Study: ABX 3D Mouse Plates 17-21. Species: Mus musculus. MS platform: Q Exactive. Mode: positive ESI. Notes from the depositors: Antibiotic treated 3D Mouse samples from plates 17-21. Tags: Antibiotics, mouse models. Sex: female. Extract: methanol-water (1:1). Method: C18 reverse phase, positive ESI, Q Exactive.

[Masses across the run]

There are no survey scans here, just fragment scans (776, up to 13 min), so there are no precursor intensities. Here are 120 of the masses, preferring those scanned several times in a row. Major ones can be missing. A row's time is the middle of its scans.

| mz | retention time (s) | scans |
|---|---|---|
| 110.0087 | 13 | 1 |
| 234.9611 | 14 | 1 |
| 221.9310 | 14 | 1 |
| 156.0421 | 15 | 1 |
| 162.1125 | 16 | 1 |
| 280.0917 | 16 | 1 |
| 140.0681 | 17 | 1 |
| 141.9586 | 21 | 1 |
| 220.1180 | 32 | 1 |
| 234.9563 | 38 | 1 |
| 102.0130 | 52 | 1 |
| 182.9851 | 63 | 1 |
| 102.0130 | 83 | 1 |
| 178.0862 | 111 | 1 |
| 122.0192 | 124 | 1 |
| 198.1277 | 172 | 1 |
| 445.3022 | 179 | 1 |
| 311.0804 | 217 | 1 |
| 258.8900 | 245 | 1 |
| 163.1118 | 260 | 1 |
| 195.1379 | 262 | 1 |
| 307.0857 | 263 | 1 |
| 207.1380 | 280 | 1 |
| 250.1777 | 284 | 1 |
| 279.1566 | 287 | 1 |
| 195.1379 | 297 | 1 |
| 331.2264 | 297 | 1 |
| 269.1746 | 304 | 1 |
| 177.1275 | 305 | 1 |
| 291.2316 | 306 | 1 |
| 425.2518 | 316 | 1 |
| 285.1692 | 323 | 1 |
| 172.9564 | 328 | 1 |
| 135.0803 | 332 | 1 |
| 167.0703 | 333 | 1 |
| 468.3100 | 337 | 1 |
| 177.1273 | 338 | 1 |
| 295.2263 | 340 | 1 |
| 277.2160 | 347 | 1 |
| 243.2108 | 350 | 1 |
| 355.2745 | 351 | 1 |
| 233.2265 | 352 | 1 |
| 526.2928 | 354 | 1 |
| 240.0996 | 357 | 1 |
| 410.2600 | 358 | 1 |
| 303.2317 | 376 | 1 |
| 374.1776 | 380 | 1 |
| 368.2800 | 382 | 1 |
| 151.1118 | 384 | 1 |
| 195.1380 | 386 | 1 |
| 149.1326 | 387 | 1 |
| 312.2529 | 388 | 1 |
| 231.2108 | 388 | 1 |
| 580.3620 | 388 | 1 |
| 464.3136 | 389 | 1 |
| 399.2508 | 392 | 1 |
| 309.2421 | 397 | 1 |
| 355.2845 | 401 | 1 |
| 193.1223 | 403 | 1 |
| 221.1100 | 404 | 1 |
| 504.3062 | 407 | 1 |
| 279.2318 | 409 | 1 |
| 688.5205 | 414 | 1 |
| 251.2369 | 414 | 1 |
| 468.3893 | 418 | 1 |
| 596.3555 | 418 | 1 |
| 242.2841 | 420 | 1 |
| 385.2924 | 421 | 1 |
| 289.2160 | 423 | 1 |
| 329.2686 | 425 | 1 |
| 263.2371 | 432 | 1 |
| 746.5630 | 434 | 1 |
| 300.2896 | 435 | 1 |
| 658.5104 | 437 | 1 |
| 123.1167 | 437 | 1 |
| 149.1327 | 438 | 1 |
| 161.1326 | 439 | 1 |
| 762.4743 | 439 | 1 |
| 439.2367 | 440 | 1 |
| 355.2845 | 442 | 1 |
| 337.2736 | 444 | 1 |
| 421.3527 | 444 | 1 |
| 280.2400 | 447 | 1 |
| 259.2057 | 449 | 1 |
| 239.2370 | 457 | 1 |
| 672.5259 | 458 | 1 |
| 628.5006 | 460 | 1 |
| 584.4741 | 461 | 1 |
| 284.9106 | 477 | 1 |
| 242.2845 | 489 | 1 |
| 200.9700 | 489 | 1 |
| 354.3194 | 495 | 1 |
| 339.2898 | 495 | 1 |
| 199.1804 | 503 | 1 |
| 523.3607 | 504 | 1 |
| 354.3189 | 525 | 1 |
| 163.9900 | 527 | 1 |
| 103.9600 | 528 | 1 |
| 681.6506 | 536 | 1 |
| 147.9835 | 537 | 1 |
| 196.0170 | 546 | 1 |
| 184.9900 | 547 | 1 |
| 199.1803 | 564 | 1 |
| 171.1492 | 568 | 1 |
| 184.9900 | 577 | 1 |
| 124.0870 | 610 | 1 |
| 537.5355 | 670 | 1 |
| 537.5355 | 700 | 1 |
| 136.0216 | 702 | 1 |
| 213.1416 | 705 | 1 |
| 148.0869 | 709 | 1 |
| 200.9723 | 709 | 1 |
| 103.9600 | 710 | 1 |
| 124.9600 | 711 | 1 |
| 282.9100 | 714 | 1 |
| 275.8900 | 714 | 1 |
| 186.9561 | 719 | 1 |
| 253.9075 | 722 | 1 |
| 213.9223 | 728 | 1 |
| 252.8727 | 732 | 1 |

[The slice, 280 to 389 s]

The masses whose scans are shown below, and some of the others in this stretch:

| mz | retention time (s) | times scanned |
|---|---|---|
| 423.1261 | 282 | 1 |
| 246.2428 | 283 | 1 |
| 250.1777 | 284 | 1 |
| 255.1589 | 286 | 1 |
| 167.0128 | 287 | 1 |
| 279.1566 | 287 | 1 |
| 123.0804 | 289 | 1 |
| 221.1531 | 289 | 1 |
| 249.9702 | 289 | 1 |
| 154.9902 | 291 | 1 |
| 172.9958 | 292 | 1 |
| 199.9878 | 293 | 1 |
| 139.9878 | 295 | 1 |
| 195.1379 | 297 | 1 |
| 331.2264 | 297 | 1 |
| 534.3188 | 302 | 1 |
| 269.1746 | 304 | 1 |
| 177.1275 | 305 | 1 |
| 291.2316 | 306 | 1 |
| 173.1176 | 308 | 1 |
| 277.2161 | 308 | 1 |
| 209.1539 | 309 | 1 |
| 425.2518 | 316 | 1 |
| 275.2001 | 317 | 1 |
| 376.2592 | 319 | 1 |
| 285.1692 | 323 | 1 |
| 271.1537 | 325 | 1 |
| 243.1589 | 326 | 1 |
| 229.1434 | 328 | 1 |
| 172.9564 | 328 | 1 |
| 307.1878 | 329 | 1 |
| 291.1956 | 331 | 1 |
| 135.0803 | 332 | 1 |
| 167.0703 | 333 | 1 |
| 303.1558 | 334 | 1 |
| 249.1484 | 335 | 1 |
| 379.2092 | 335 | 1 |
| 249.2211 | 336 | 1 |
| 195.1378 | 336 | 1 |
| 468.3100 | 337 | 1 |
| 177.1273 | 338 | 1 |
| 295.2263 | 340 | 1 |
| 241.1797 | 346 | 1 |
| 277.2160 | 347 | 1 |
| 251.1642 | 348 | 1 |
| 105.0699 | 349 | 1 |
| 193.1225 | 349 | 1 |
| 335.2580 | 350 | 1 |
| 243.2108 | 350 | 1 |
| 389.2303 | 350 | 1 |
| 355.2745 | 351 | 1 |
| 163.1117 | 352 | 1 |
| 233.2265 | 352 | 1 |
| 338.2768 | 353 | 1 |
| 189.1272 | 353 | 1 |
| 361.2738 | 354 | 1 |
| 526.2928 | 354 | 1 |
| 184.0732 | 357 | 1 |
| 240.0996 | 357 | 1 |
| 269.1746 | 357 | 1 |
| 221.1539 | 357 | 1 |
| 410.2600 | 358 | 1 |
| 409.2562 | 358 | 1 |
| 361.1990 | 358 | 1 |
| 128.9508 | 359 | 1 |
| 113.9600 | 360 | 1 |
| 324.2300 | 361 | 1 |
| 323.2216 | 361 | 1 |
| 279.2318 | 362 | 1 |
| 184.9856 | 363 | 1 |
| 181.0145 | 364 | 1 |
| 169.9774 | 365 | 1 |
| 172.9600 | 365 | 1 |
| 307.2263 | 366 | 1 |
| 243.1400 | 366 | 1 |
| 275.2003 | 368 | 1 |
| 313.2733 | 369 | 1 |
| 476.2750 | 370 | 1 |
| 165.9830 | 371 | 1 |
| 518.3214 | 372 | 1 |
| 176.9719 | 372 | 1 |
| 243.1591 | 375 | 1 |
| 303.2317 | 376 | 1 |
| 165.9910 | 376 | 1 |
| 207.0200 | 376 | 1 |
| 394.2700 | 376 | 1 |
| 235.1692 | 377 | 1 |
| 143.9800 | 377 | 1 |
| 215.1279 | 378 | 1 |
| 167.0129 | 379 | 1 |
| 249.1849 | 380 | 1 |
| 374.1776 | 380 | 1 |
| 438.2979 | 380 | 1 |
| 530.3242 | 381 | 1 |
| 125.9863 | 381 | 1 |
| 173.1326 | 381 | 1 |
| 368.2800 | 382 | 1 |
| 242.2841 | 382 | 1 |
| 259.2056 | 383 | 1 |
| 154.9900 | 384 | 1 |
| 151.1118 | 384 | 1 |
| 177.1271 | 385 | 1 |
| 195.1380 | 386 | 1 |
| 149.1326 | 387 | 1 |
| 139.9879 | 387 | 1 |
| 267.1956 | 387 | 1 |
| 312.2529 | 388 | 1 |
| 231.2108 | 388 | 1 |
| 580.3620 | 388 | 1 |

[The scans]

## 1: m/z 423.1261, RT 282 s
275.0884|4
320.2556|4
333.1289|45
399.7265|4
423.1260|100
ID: The ion is C18H24NaO10+. This scan alone may not settle the call.

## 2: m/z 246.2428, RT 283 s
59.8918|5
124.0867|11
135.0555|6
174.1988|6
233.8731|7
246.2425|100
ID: Ion formula probably C14H32NO2+.

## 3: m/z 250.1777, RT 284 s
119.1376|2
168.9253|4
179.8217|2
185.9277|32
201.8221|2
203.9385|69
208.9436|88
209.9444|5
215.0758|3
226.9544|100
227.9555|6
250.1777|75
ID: Likely inorganic or metal-containing ion.

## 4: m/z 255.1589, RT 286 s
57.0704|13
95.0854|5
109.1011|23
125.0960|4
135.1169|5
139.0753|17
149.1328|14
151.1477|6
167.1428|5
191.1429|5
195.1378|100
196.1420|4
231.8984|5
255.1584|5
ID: Likely formula C14H22O4 ([M+H]+, ion C14H23O4+).
Peak assignments: m/z 57.0704 C4H9+; m/z 95.0854 C7H11+; m/z 109.1011 C8H13+; m/z 125.0960 C8H13O+; m/z 135.1169 C10H15+; m/z 139.0753 C8H11O2+; m/z 149.1328 C11H17+; m/z 151.1477 C11H19+; m/z 167.1428 C11H19O+ loss of C3H4O3; m/z 191.1429 C13H19O+ loss of CH2O2 + H2O; m/z 195.1378 C12H19O2+ loss of C2H4O2; m/z 255.1584 C14H23O4+ precursor

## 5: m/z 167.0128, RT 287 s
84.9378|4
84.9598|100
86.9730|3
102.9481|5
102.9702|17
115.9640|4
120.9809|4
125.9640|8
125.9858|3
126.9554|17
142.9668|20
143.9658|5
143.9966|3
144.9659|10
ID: Likely inorganic or metal-containing ion.

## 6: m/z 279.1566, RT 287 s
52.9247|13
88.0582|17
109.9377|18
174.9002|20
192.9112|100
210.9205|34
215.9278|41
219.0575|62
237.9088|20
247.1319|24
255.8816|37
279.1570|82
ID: Ion formula probably C14H24NaO4+. This scan alone may not settle the call.

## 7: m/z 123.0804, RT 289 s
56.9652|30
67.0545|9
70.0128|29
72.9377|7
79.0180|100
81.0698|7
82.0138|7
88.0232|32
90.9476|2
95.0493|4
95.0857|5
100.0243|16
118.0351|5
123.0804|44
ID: Likely formula C8H10O ([M+H]+, ion C8H11O+).

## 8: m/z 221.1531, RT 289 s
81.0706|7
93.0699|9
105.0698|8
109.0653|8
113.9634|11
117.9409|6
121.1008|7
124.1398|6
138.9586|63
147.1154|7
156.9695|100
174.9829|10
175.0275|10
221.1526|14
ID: Likely inorganic or metal-containing ion.

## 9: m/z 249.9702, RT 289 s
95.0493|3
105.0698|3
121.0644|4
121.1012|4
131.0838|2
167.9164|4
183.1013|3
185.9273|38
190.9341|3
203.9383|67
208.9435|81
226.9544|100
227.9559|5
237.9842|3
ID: Likely inorganic or metal-containing ion.

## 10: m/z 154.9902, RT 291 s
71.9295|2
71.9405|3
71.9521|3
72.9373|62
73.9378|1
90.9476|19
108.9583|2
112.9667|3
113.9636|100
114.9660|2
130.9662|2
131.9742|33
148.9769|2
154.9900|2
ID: Likely inorganic or metal-containing ion.

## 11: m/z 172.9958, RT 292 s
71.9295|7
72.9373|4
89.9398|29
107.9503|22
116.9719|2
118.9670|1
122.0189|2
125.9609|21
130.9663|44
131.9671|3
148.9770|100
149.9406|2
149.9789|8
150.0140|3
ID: Likely inorganic or metal-containing ion.

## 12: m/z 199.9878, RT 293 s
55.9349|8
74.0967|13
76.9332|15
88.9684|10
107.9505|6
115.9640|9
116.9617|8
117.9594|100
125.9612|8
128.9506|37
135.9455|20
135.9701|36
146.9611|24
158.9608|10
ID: Likely inorganic or metal-containing ion.

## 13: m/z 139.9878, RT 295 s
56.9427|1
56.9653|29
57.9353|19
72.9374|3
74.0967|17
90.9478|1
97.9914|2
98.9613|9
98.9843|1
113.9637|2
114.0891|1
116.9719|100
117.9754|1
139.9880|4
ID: Likely inorganic or metal-containing ion.

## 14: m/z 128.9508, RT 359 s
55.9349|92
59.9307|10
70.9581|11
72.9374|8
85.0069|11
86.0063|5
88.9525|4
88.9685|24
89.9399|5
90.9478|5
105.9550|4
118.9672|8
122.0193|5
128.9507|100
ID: Likely inorganic or metal-containing ion.

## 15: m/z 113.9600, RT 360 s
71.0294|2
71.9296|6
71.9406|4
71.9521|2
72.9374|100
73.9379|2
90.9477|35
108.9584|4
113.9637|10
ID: Likely inorganic or metal-containing ion.

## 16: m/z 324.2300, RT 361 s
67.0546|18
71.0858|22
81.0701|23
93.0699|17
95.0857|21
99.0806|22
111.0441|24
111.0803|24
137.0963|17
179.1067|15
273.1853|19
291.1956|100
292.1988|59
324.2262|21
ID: Small ions: 137.0963 C9H13O+, 111.0803 C7H11O+, 111.0441 C6H7O2+, 99.0806 C6H11O+, 95.0857 C7H11+, 93.0699 C7H9+, 81.0701 C6H9+, 71.0858 C5H11+, 67.0546 C5H7+.

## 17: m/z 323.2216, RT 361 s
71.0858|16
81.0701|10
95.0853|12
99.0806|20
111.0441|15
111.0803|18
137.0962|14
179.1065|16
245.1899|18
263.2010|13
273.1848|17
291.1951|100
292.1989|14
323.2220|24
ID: Likely formula C19H30O4 ([M+H]+, ion C19H31O4+). Class: Fatty Acyls.
Peak assignments: m/z 71.0858 C5H11+; m/z 81.0701 C6H9+; m/z 95.0853 C7H11+; m/z 99.0806 C6H11O+; m/z 111.0441 C6H7O2+; m/z 111.0803 C7H11O+; m/z 137.0962 C9H13O+; m/z 179.1065 C11H15O2+; m/z 245.1899 C17H25O+ loss of C2H6O3; m/z 263.2010 C17H27O2+ loss of C2H4O2; m/z 273.1848 C18H25O2+; m/z 291.1951 C18H27O3+ loss of CH4O; m/z 323.2220 C19H31O4+ precursor

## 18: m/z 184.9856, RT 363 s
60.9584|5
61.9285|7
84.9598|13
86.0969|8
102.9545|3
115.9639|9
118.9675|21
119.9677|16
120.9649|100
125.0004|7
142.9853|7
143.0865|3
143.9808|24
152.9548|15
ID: Likely inorganic or metal-containing ion.

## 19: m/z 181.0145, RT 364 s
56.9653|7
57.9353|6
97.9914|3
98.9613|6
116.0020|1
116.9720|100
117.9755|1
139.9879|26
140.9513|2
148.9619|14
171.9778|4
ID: Likely inorganic or metal-containing ion.

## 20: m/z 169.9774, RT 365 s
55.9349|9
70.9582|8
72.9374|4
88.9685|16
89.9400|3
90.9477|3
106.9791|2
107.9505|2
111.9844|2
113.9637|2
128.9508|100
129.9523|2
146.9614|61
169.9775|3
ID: Likely inorganic or metal-containing ion.

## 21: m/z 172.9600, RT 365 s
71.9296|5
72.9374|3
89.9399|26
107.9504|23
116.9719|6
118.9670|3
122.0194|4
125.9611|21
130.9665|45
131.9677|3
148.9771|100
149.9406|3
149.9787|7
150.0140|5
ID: Likely inorganic or metal-containing ion.

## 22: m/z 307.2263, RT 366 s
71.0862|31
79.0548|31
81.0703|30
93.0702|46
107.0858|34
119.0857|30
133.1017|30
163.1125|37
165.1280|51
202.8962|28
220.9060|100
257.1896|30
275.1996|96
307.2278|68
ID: The ion is C19H31O3+. This scan alone may not settle the call.
Peak assignments: m/z 71.0862 C5H11+; m/z 79.0548 C6H7+; m/z 81.0703 C6H9+; m/z 93.0702 C7H9+; m/z 107.0858 C8H11+; m/z 119.0857 C9H11+; m/z 133.1017 C10H13+; m/z 163.1125 C11H15O+; m/z 165.1280 C11H17O+; m/z 257.1896 C18H25O+; m/z 275.1996 C18H27O2+ loss of CH4O; m/z 307.2278 C19H31O3+ precursor

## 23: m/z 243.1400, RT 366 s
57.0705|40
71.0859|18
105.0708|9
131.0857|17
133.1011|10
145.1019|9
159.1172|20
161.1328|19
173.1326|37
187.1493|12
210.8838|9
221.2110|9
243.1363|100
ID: Small ions: 173.1326 C13H17+, 161.1328 C12H17+, 159.1172 C12H15+, 131.0857 C10H11+, 71.0859 C5H11+, 57.0705 C4H9+.

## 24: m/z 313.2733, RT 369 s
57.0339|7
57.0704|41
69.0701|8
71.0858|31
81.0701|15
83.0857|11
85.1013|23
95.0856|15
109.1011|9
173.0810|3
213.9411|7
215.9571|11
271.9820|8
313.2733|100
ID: Probably MG 16:0, C19H38O4, as [M+H-H2O]+.
Peak assignments: m/z 57.0339 C3H5O+; m/z 57.0704 C4H9+; m/z 69.0701 C5H9+; m/z 71.0858 C5H11+; m/z 81.0701 C6H9+; m/z 83.0857 C6H11+; m/z 85.1013 C6H13+; m/z 95.0856 C7H11+; m/z 109.1011 C8H13+; m/z 313.2733 C19H37O3+ precursor

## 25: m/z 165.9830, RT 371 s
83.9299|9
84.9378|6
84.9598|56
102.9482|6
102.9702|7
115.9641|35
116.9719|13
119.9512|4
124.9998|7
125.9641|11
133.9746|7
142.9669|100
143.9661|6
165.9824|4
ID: Likely inorganic or metal-containing ion.

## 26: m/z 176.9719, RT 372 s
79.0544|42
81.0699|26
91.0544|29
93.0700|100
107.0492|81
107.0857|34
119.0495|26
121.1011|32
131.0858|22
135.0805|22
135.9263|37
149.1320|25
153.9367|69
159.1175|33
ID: Likely inorganic or metal-containing ion. This scan alone may not settle the call.

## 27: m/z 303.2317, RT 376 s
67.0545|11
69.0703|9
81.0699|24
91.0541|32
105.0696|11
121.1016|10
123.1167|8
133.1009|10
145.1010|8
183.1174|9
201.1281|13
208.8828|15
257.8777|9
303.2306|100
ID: The ion is C20H31O2+.
Peak assignments: m/z 67.0545 C5H7+; m/z 69.0703 C5H9+; m/z 81.0699 C6H9+; m/z 91.0541 C7H7+; m/z 105.0696 C8H9+; m/z 121.1016 C9H13+; m/z 123.1167 C9H15+; m/z 133.1009 C10H13+; m/z 145.1010 C11H13+; m/z 201.1281 C14H17O+; m/z 303.2306 C20H31O2+ precursor

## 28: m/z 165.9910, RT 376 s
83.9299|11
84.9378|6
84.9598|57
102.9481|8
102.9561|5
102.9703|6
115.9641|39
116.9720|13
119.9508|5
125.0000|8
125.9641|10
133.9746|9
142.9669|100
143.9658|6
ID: Likely inorganic or metal-containing ion.

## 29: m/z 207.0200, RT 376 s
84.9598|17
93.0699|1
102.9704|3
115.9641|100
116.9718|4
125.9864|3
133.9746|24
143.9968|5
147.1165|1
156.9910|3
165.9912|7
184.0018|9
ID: Likely inorganic or metal-containing ion.

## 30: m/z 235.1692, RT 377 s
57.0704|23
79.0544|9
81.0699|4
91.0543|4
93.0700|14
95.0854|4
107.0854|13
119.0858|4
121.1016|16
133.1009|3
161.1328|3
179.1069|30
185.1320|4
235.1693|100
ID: Likely formula C15H22O2 ([M+H]+, ion C15H23O2+). This scan alone may not settle the call.
Peak assignments: m/z 57.0704 C4H9+; m/z 79.0544 C6H7+; m/z 81.0699 C6H9+; m/z 91.0543 C7H7+; m/z 93.0700 C7H9+; m/z 95.0854 C7H11+; m/z 107.0854 C8H11+; m/z 119.0858 C9H11+; m/z 121.1016 C9H13+; m/z 133.1009 C10H13+; m/z 161.1328 C12H17+ loss of C3H6O2; m/z 179.1069 C11H15O2+ loss of C4H8; m/z 185.1320 C14H17+; m/z 235.1693 C15H23O2+ precursor
Chance of each structure for C15H22O2 [M+H]+: 3,5-Di-tert-butylbenzoic acid, CC(C)(C)c1cc(C(=O)O)cc(C(C)(C)C)c1 (0.07); 3,5-Ditert-butyl-4-hydroxybenzaldehyde, CC(C)(C)c1cc(C=O)cc(C(C)(C)C)c1O (0.07); 3,5-Di-tert-butylsalicylaldehyde, CC(C)(C)c1cc(C=O)c(O)c(C(C)(C)C)c1 (0.04); none of these (0.82)

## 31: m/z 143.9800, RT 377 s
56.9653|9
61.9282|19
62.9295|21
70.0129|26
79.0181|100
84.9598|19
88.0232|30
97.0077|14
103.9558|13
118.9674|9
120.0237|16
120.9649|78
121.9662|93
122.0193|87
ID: Likely inorganic or metal-containing ion.

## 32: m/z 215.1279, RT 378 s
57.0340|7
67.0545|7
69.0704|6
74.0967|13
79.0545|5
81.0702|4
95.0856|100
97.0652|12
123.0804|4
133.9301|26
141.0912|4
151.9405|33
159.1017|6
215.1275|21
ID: Ion formula probably C11H19O4+.
Peak assignments: m/z 57.0340 C3H5O+; m/z 67.0545 C5H7+; m/z 69.0704 C5H9+; m/z 79.0545 C6H7+; m/z 81.0702 C6H9+; m/z 95.0856 C7H11+; m/z 97.0652 C6H9O+; m/z 123.0804 C8H11O+ loss of C3H8O3; m/z 141.0912 C8H13O2+ loss of C3H6O2; m/z 159.1017 C8H15O3+ loss of C3H4O; m/z 215.1275 C11H19O4+ precursor

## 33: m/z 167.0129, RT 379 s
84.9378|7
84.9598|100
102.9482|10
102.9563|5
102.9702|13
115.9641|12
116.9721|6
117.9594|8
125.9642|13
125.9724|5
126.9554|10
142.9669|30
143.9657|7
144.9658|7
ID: Likely inorganic or metal-containing ion.

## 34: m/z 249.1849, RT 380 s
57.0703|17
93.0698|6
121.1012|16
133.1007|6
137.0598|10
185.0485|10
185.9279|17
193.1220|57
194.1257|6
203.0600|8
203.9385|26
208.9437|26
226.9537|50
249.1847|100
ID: Tentatively 3',5'-Bis(tert-butyl)-4'-hydroxyacetophenone, CC(=O)c1cc(C(C)(C)C)c(O)c(C(C)(C)C)c1 (C16H24O2, [M+H]+).

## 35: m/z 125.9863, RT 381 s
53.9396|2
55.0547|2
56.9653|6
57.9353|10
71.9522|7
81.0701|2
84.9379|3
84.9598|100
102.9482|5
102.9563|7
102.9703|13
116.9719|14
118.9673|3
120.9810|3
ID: Likely inorganic or metal-containing ion.

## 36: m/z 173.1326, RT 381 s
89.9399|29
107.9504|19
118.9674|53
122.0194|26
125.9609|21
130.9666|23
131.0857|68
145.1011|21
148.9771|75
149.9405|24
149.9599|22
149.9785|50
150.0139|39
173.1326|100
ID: The ion is C13H17+. This scan alone may not settle the call. Some main peaks are unassigned, so the spectrum may be mixed.

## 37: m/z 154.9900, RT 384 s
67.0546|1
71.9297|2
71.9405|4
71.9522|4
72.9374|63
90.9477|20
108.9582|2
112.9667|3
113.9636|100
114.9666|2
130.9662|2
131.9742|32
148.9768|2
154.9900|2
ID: Likely inorganic or metal-containing ion.

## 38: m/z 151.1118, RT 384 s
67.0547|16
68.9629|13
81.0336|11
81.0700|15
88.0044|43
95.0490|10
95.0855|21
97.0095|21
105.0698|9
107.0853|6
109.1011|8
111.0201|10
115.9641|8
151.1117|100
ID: The ion is C10H15O+.
Peak assignments: m/z 67.0547 C5H7+ loss of C5H8O; m/z 81.0336 C5H5O+ loss of C5H10; m/z 81.0700 C6H9+ loss of C4H6O; m/z 95.0490 C6H7O+ loss of C4H8; m/z 95.0855 C7H11+ loss of C3H4O; m/z 105.0698 C8H9+ loss of C2H6O; m/z 107.0853 C8H11+ loss of C2H4O; m/z 109.1011 C8H13+ loss of C2H2O; m/z 151.1117 C10H15O+ precursor

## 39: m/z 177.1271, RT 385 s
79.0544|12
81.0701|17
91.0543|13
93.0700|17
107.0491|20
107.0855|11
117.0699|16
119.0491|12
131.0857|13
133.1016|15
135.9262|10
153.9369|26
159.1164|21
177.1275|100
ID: The ion is C12H17O+.
Peak assignments: m/z 79.0544 C6H7+ loss of C6H10O; m/z 81.0701 C6H9+ loss of C6H8O; m/z 91.0543 C7H7+ loss of C5H10O; m/z 93.0700 C7H9+ loss of C5H8O; m/z 107.0491 C7H7O+ loss of C5H10; m/z 107.0855 C8H11+ loss of C4H6O; m/z 117.0699 C9H9+ loss of C3H8O; m/z 119.0491 C8H7O+ loss of C4H10; m/z 131.0857 C10H11+ loss of C2H6O; m/z 133.1016 C10H13+ loss of C2H4O; m/z 159.1164 C12H15+ loss of H2O; m/z 177.1275 C12H17O+ precursor

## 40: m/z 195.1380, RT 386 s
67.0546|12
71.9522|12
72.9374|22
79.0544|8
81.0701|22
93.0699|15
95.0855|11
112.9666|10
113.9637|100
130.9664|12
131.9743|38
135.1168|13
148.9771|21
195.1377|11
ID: Likely formula C12H18O2 ([M+H]+, ion C12H19O2+). Some main peaks are unassigned, so the spectrum may be mixed.

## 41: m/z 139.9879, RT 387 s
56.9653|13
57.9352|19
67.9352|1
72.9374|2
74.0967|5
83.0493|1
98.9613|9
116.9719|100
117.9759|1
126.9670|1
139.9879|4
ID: Likely inorganic or metal-containing ion.

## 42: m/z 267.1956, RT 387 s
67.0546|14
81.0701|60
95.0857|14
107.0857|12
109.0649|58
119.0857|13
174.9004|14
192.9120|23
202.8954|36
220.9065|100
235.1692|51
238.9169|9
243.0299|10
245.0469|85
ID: The ion is C16H27O3+. This scan alone may not settle the call. Some main peaks are unassigned, so the spectrum may be mixed.

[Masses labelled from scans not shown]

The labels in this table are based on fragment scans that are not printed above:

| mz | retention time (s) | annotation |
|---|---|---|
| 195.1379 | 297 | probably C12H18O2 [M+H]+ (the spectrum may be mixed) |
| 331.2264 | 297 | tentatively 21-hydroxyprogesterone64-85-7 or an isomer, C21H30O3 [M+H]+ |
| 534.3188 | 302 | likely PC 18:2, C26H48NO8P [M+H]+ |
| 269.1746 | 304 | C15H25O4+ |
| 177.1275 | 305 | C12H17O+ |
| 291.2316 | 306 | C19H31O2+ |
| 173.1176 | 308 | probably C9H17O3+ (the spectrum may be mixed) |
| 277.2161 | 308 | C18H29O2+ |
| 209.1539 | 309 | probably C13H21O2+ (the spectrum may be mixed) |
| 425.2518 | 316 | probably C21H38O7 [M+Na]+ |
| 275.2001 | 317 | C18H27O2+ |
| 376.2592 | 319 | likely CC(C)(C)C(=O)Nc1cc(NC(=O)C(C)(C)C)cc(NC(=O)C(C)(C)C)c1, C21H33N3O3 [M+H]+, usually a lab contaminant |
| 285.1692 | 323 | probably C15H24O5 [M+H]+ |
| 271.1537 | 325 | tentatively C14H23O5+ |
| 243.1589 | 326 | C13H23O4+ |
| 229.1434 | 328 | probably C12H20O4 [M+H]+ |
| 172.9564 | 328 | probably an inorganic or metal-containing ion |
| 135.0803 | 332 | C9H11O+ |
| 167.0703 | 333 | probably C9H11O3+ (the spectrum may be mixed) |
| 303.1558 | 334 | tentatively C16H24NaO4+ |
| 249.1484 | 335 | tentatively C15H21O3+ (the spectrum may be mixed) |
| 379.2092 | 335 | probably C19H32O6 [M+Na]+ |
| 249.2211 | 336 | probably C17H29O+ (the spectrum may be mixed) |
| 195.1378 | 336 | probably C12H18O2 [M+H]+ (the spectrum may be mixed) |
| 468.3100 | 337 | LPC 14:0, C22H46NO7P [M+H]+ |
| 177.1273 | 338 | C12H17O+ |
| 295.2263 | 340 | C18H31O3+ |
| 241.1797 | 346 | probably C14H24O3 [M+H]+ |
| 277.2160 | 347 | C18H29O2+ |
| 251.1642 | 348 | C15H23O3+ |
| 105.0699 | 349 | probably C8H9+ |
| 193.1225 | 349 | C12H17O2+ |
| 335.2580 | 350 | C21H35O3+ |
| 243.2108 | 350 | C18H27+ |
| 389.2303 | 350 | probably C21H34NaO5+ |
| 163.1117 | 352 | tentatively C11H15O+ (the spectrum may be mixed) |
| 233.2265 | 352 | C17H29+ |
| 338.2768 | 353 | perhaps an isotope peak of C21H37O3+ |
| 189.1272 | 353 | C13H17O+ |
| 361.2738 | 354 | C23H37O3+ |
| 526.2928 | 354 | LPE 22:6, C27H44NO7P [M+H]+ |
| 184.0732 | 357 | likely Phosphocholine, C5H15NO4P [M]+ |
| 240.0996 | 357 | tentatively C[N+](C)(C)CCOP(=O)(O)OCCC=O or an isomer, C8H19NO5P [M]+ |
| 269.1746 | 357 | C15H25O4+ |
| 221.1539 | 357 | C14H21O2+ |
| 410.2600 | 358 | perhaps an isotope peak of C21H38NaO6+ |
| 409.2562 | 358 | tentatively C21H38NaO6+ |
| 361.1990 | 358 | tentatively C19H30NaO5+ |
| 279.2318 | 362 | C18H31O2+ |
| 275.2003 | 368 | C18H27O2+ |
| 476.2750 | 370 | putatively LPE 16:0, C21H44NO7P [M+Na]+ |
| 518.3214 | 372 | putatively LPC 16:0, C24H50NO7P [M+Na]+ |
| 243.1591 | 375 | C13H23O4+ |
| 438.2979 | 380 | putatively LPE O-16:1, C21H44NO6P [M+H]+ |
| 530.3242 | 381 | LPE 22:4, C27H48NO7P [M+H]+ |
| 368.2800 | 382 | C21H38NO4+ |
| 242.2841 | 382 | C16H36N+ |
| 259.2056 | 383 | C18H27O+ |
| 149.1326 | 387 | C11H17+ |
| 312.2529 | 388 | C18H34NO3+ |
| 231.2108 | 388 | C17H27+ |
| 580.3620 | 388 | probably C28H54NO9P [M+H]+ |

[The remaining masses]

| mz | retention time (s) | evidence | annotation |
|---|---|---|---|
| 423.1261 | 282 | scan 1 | probably C18H24NaO10+ |
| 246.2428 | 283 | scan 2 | tentatively C14H32NO2+ |
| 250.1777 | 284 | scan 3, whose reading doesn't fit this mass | unknown |
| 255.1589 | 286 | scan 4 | probably C14H22O4 [M+H]+ |
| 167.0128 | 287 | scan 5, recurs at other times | probably an inorganic or metal-containing ion (perhaps background, or a peak's tail) |
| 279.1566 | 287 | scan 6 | tentatively C14H24NaO4+ |
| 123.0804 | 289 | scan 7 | probably C8H10O [M+H]+ |
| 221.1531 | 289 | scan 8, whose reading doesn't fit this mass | unknown |
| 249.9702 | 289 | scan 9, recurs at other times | probably an inorganic or metal-containing ion (perhaps background, or a peak's tail) |
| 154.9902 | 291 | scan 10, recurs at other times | probably an inorganic or metal-containing ion (perhaps background, or a peak's tail) |
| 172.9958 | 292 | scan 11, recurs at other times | probably an inorganic or metal-containing ion (perhaps background, or a peak's tail) |
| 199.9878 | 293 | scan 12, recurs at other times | probably an inorganic or metal-containing ion (perhaps background, or a peak's tail) |
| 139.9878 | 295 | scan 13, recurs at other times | probably an inorganic or metal-containing ion (perhaps background, or a peak's tail) |
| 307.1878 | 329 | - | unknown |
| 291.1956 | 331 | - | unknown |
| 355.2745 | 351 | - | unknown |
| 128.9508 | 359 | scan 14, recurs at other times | probably an inorganic or metal-containing ion (perhaps background, or a peak's tail) |
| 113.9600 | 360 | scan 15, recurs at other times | probably an inorganic or metal-containing ion (perhaps background, or a peak's tail) |
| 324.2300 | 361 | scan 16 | unknown |
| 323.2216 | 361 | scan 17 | probably C19H30O4 [M+H]+ |
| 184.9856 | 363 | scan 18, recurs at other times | probably an inorganic or metal-containing ion (perhaps background, or a peak's tail) |
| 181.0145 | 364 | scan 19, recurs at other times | probably an inorganic or metal-containing ion (perhaps background, or a peak's tail) |
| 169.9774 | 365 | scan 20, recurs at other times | probably an inorganic or metal-containing ion (perhaps background, or a peak's tail) |
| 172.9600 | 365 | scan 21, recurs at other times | probably an inorganic or metal-containing ion (perhaps background, or a peak's tail) |
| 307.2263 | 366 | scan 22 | probably C19H31O3+ |
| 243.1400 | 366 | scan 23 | unknown |
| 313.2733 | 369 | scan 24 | likely MG 16:0, C19H38O4 [M+H-H2O]+ |
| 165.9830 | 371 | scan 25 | probably an inorganic or metal-containing ion |
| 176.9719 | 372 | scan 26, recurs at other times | probably an inorganic or metal-containing ion (perhaps background, or a peak's tail) |
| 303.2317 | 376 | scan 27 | C20H31O2+ |
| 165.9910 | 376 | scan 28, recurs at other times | probably an inorganic or metal-containing ion (perhaps background, or a peak's tail) |
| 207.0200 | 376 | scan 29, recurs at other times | probably an inorganic or metal-containing ion (perhaps background, or a peak's tail) |
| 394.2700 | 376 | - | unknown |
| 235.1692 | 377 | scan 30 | probably C15H22O2 [M+H]+ |
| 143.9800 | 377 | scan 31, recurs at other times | probably an inorganic or metal-containing ion (perhaps background, or a peak's tail) |
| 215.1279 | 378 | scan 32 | tentatively C11H19O4+ |
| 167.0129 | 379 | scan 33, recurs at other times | probably an inorganic or metal-containing ion (perhaps background, or a peak's tail) |
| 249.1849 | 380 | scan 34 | tentatively 3',5'-Bis(tert-butyl)-4'-hydroxyacetophenone, C16H24O2 [M+H]+, usually a lab contaminant |
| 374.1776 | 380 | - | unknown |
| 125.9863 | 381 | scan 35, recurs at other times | probably an inorganic or metal-containing ion (perhaps background, or a peak's tail) |
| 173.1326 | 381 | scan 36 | probably C13H17+ (the spectrum may be mixed) |
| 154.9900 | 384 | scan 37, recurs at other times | probably an inorganic or metal-containing ion (perhaps background, or a peak's tail) |
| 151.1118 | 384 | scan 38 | C10H15O+ |
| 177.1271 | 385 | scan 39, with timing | probably [M+H-H2O]+ of the molecule that gives 195.1380 (C12H18O2) |
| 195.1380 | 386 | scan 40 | probably C12H18O2 [M+H]+ (the spectrum may be mixed) |
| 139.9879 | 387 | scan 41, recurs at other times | probably an inorganic or metal-containing ion (perhaps background, or a peak's tail) |
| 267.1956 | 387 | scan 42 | probably C16H27O3+ (the spectrum may be mixed) |

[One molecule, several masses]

- At 386 s, 2 masses probably come from one molecule, C12H18O2: 195.1380 [M+H]+ and 177.1271 [M+H-H2O]+.